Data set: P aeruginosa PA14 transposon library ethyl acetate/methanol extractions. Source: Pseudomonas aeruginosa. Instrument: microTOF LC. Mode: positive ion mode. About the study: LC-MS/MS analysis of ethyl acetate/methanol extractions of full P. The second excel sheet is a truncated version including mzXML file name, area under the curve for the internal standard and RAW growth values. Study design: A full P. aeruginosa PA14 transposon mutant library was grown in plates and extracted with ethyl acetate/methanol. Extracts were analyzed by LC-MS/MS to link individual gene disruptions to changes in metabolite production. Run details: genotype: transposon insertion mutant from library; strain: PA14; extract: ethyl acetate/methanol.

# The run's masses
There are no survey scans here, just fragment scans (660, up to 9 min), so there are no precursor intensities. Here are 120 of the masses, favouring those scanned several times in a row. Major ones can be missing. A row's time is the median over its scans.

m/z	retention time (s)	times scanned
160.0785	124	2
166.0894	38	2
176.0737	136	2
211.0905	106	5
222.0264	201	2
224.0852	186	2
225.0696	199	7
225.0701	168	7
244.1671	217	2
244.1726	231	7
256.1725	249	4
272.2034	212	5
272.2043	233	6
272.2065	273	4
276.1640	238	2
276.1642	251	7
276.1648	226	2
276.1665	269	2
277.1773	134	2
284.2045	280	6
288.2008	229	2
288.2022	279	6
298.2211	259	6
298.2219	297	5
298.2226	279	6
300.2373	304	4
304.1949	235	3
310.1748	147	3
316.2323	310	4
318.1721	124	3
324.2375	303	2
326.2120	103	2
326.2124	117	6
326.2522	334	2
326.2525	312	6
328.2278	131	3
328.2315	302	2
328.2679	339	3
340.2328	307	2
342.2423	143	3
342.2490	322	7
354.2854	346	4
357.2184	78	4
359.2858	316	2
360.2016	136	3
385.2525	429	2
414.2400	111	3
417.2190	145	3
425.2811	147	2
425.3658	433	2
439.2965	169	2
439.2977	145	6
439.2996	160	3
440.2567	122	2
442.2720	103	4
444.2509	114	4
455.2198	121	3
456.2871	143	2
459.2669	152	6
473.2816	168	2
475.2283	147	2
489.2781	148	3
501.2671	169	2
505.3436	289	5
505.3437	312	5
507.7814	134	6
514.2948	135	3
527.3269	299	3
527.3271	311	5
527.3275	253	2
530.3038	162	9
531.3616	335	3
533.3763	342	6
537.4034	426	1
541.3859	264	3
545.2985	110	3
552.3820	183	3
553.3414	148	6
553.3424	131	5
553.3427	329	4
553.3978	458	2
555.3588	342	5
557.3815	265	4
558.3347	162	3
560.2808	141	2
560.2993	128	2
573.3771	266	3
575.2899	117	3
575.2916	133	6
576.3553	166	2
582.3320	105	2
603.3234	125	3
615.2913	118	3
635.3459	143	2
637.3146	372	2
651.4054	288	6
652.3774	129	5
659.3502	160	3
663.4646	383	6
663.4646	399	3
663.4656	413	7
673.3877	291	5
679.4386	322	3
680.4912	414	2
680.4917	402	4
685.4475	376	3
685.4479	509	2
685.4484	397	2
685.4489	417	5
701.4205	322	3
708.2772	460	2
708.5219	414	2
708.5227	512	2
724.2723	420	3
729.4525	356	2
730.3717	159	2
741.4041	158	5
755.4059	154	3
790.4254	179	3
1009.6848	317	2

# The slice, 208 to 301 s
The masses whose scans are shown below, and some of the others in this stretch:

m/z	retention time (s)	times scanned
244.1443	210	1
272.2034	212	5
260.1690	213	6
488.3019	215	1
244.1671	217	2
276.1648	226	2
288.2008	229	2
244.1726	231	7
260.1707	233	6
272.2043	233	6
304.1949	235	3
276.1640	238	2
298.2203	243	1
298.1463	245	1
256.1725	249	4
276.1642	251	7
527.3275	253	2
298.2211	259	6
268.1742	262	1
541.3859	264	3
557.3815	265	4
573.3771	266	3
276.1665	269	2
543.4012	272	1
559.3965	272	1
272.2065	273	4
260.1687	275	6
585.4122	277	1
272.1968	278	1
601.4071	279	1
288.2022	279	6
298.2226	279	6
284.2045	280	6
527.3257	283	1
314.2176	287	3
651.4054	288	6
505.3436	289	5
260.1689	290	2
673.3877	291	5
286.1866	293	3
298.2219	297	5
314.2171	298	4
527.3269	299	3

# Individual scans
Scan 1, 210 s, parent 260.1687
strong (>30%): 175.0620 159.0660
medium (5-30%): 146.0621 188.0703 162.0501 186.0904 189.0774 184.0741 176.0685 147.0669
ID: Reads as calcium adduct ion (CaC15H26N+). (p = 0.82)

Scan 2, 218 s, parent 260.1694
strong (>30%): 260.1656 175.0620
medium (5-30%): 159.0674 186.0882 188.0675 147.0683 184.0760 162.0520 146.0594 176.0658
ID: Reads as calcium adduct ion (CaC15H26N+). (p = 0.82)

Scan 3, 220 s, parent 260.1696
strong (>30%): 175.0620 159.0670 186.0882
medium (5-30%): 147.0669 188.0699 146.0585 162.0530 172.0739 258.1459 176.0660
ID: Reads as calcium adduct ion (CaC15H26N+). (p = 0.70)

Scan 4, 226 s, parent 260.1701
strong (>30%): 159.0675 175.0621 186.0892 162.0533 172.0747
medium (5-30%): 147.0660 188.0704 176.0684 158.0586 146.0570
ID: Reads as calcium adduct ion (CaC15H26N+). (p = 0.82)

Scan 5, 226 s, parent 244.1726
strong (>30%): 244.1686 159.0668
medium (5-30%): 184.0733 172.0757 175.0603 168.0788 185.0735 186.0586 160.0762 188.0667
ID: Tentative composition C16H22NO+. This scan alone may not settle the call. (p = 0.87).
Assigned peaks:
- 160.0762: C10H10NO+
- 172.0757: C11H10NO+
- 244.1686: precursor

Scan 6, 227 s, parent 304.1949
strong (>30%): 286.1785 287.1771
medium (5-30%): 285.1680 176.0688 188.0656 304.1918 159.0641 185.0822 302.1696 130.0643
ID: Tentative composition C18H26NO3+. This scan alone may not settle the call. (p = 0.76).
Assigned peaks:
- 130.0643: C9H8N+
- 176.0688: C10H10NO2+
- 286.1785: C18H24NO2+
- 304.1918: precursor

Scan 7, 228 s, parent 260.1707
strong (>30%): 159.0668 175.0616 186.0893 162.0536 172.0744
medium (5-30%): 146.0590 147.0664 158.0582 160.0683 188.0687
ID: Reads as calcium adduct ion (CaC15H26N+). (p = 0.82)

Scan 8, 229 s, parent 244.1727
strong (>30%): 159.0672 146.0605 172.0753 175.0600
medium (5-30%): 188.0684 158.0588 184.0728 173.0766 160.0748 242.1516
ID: Likely formula C16H21NO ([M+H]+, ion C16H22NO+). (p = 0.87). Likely class: Quinolines and derivatives.
Assigned peaks:
- 146.0605: C9H8NO+
- 158.0588: C10H8NO+
- 160.0748: C10H10NO+
- 172.0753: C11H10NO+

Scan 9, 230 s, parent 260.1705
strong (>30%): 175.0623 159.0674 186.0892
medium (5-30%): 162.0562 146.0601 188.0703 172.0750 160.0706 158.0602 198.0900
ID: Reads as calcium adduct ion (CaC15H26N+). (p = 0.82)

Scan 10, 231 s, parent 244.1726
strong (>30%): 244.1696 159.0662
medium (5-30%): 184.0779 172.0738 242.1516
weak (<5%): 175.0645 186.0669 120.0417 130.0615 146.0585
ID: [M+H]+ of C16H21NO, probably HHQ, CCCCCCCc1cc(=O)c2ccccc2[nH]1. (p = 0.89). Likely class: Quinolines and derivatives. This scan alone may not settle the call.
Assigned peaks:
- 146.0585: C9H8NO+
- 172.0738: C11H10NO+
- 244.1696: precursor
Candidates for C16H21NO [M+H]+, with the chance of each:
- HHQ, CCCCCCCc1cc(=O)c2ccccc2[nH]1 0.89
- other 0.11

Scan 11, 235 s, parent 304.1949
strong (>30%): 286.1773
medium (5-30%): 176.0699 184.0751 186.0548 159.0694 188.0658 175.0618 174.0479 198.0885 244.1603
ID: Tentative composition C18H26NO3+. This scan alone may not settle the call. (p = 0.81).
Assigned peaks:
- 176.0699: C10H10NO2+
- 286.1773: C18H24NO2+

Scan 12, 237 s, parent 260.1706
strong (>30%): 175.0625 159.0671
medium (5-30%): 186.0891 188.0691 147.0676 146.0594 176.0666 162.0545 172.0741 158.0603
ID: Reads as calcium adduct ion (CaC15H26N+). (p = 0.82)

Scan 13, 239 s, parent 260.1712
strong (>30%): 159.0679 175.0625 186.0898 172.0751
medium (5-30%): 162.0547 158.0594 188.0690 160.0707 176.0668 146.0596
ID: Reads as calcium adduct ion (CaC15H26N+). (p = 0.70)

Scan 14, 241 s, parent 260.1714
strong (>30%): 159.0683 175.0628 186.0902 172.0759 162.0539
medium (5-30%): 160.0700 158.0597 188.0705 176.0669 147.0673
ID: Reads as calcium adduct ion (CaC15H26N+). (p = 0.70)

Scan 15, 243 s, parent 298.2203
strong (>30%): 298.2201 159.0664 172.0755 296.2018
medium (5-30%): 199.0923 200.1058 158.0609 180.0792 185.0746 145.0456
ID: Likely formula C20H27NO ([M+H]+, ion C20H28NO+). This scan alone may not settle the call. (p = 0.73).
Assigned peaks:
- 158.0609: C10H8NO+
- 172.0755: C11H10NO+
- 200.1058: C13H14NO+

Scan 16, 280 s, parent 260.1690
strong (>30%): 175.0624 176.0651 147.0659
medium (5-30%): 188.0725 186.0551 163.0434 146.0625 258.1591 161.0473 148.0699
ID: Reads as calcium adduct ion (CaC15H26N+). This scan alone may not settle the call. (p = 0.68)

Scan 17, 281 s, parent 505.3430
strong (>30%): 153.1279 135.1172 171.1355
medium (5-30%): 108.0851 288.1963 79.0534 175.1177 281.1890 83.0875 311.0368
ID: [M+H]+ of C26H48O9; probably Rha-C10-C10, CCCCCCCC(CC(=O)O)OC(=O)CC(CCCCCCC)OC1OC(C)C(O)C(O)C1O or a near isomer. (p = 0.79). Likely class: Fatty Acyls.
Assigned peaks:
- 79.0534: C6H7+
- 135.1172: C10H15+
- 153.1279: C10H17O+

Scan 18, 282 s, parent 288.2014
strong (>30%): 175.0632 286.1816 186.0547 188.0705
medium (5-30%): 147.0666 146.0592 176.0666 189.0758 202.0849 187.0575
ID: Reads as calcium adduct ion (CaC17H30N+). (p = 0.56)

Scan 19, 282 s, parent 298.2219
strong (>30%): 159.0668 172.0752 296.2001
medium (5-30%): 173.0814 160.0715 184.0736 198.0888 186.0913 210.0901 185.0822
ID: [M+H]+ of C20H27NO; a weak lead is CCCCCCCCC=CCc1cc(=O)c2ccccc2[nH]1 or something close to it. (p = 0.51).
Assigned peaks:
- 172.0752: C11H10NO+
- 186.0913: C12H12NO+

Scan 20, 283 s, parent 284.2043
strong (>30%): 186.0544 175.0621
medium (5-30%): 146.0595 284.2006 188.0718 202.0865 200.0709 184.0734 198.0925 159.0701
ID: Tentative composition C19H26NO+. This scan alone may not settle the call. Some main peaks are unassigned, so the spectrum may be mixed.

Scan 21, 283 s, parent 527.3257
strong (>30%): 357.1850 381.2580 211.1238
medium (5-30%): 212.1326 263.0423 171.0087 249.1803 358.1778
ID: [M+Na]+ of C26H48O9; a weak lead is Rha-C10-C10, CCCCCCCC(CC(=O)O)OC(=O)CC(CCCCCCC)OC1OC(C)C(O)C(O)C1O or something close to it. This scan alone may not settle the call. (p = 0.54).
Assigned peaks:
- 249.1803: C14H26NaO2+
- 357.1850: C16H30NaO7+
- 381.2580: C20H38NaO5+

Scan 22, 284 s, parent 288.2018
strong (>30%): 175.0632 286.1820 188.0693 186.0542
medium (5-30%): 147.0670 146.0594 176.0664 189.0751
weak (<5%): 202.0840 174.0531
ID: Reads as magnesium adduct ion (MgC14H29N2ONa+). (p = 0.58)

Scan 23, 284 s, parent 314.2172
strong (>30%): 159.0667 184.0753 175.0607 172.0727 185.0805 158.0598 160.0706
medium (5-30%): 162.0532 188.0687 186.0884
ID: Reads as calcium adduct ion (CaC17H33NNa+). (p = 0.66)

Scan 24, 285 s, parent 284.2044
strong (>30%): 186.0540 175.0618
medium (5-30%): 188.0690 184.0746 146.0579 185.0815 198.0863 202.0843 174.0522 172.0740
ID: Reads as calcium adduct ion (CaC13H30N3O+). (p = 0.91)

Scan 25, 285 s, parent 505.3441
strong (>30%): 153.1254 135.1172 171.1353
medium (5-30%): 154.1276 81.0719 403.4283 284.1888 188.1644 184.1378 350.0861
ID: Tentative composition C26H49O9+. This scan alone may not settle the call. Some main peaks are unassigned, so the spectrum may be mixed.

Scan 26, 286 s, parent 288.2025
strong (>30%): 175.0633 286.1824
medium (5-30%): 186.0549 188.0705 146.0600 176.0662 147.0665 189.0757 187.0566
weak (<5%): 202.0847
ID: Reads as calcium adduct ion (CaC17H30N+). (p = 0.56)

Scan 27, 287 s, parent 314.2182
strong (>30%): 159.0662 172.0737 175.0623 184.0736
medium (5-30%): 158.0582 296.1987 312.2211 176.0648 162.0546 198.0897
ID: Reads as calcium adduct ion (CaC17H33NNa+). (p = 0.66)

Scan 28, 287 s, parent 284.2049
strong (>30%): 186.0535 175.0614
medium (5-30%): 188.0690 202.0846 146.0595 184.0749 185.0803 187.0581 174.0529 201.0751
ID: Reads as calcium adduct ion (CaC13H30N3O+). (p = 0.91)

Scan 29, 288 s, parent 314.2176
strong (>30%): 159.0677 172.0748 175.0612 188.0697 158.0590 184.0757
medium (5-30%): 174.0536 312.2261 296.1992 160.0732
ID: Reads as calcium adduct ion (CaC17H33NNa+). (p = 0.66)

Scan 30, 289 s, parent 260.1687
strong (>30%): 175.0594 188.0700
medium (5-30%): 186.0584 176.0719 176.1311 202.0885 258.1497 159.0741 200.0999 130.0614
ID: Reads as calcium adduct ion (CaC15H26N+). This scan alone may not settle the call. (p = 0.63)

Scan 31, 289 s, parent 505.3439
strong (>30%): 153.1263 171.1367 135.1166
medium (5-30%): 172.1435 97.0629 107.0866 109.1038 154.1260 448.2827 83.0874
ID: [M+H]+ of C26H48O9; probably Rha-C10-C10, CCCCCCCC(CC(=O)O)OC(=O)CC(CCCCCCC)OC1OC(C)C(O)C(O)C1O or a near isomer. (p = 0.79). Likely class: Fatty Acyls.
Assigned peaks:
- 83.0874: C6H11+
- 97.0629: C6H9O+
- 107.0866: C8H11+
- 135.1166: C10H15+
- 153.1263: C10H17O+
- 171.1367: C10H19O2+

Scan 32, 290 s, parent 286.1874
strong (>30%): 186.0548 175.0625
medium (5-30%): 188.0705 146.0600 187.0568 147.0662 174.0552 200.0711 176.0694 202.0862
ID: Reads as calcium adduct ion (CaC15H29NNa+). (p = 0.79)

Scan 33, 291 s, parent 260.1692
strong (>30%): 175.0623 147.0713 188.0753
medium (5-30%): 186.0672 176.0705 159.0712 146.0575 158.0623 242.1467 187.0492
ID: Reads as calcium adduct ion (CaC15H26N+). This scan alone may not settle the call. (p = 0.65)

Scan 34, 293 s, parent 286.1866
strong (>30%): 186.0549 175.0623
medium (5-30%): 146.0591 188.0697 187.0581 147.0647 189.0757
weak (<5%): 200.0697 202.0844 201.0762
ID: Reads as calcium adduct ion (CaC17H28N+). (p = 0.81)

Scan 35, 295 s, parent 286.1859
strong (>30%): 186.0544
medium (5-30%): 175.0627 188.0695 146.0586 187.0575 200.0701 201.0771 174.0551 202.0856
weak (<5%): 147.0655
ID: Reads as calcium adduct ion (CaC17H28N+). (p = 0.81)

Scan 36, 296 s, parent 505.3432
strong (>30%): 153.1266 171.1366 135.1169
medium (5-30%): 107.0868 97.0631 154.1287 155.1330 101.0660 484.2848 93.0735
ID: [M+H]+ of C26H48O9; probably Rha-C10-C10, CCCCCCCC(CC(=O)O)OC(=O)CC(CCCCCCC)OC1OC(C)C(O)C(O)C1O or a near isomer. (p = 0.75). Likely class: Fatty Acyls.
Assigned peaks:
- 97.0631: C6H9O+
- 107.0868: C8H11+
- 135.1169: C10H15+
- 153.1266: C10H17O+
- 171.1366: C10H19O2+

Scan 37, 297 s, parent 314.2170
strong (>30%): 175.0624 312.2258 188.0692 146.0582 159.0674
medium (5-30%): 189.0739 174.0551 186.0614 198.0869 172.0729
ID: Reads as magnesium adduct ion (MgC16H31N2ONa+). (p = 0.61)

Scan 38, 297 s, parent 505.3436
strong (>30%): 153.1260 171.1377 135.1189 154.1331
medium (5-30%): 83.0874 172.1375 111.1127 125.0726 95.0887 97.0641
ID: [M+H]+ of C26H48O9; probably Rha-C10-C10, CCCCCCCC(CC(=O)O)OC(=O)CC(CCCCCCC)OC1OC(C)C(O)C(O)C1O or a near isomer. (p = 0.77). Likely class: Fatty Acyls.
Assigned peaks:
- 83.0874: C6H11+
- 97.0641: C6H9O+
- 153.1260: C10H17O+
- 171.1377: C10H19O2+

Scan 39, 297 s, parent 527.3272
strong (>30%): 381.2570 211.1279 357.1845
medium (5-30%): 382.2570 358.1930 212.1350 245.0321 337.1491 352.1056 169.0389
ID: [M+Na]+ of C26H48O9; probably Rha-C10-C10, CCCCCCCC(CC(=O)O)OC(=O)CC(CCCCCCC)OC1OC(C)C(O)C(O)C1O or a near isomer. (p = 0.78). Likely class: Fatty Acyls.
Assigned peaks:
- 211.1279: C10H20NaO3+
- 357.1845: C16H30NaO7+
- 381.2570: C20H38NaO5+

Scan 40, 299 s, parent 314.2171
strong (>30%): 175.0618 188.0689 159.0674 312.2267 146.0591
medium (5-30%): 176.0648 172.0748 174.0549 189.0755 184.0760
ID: Likely formula C20H27NO2 ([M+H]+, ion C20H28NO2+). (p = 0.70).
Assigned peaks:
- 146.0591: C9H8NO+
- 172.0748: C11H10NO+
- 174.0549: C10H8NO2+
- 184.0760: C12H10NO+
- 188.0689: C11H10NO2+
Candidates for C20H27NO2 [M+H]+, with the chance of each:
- 1-hydroxy-2-[(Z)-undec-4-enyl]quinolin-4-one, CCCCCCC=CCCCc1cc(=O)c2ccccc2n1O 0.07
- 1-methoxy-3-methyl-2-[(E)-non-2-enyl]quinolin-4-one, CCCCCCC=CCc1c(C)c(=O)c2ccccc2n1OC 0.05
- other 0.88

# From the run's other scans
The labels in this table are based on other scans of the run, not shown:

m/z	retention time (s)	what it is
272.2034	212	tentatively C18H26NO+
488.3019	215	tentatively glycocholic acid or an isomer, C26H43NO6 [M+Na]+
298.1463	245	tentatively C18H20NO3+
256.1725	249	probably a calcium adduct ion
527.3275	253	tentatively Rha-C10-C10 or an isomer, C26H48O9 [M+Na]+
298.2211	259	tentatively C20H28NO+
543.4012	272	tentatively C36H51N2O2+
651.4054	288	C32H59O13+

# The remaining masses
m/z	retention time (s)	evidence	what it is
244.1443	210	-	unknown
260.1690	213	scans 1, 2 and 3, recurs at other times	probably a calcium adduct ion (perhaps background, or a peak's tail)
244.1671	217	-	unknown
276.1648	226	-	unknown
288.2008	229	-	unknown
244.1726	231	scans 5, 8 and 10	likely HHQ, C16H21NO [M+H]+
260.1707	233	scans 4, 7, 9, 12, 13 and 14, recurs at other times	probably a calcium adduct ion (perhaps background, or a peak's tail)
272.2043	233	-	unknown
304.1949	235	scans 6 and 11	tentatively C18H26NO3+
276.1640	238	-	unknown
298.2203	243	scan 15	probably C20H27NO [M+H]+
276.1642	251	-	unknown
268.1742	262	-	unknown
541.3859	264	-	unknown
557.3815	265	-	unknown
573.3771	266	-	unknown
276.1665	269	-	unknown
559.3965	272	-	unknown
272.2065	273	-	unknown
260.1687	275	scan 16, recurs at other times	probably a calcium adduct ion (perhaps background, or a peak's tail)
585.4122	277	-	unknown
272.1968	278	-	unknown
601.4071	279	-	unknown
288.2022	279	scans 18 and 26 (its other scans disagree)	probably a calcium adduct ion
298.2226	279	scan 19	tentatively CCCCCCCCC=CCc1cc(=O)c2ccccc2[nH]1 or an isomer, C20H27NO [M+H]+
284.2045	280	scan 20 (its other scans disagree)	tentatively C19H26NO+ (the spectrum may be mixed)
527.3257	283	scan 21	tentatively Rha-C10-C10 or an isomer, C26H48O9 [M+Na]+
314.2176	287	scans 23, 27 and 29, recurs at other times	probably a calcium adduct ion (perhaps background, or a peak's tail)
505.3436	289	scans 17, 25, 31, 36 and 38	likely Rha-C10-C10 or an isomer, C26H48O9 [M+H]+
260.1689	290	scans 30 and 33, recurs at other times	probably a calcium adduct ion (perhaps background, or a peak's tail)
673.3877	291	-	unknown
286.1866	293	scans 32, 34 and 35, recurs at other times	probably a calcium adduct ion (perhaps background, or a peak's tail)
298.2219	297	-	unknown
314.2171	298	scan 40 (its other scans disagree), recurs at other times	probably C20H27NO2 [M+H]+ (perhaps background, or a peak's tail)
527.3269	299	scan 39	likely Rha-C10-C10 or an isomer, C26H48O9 [M+Na]+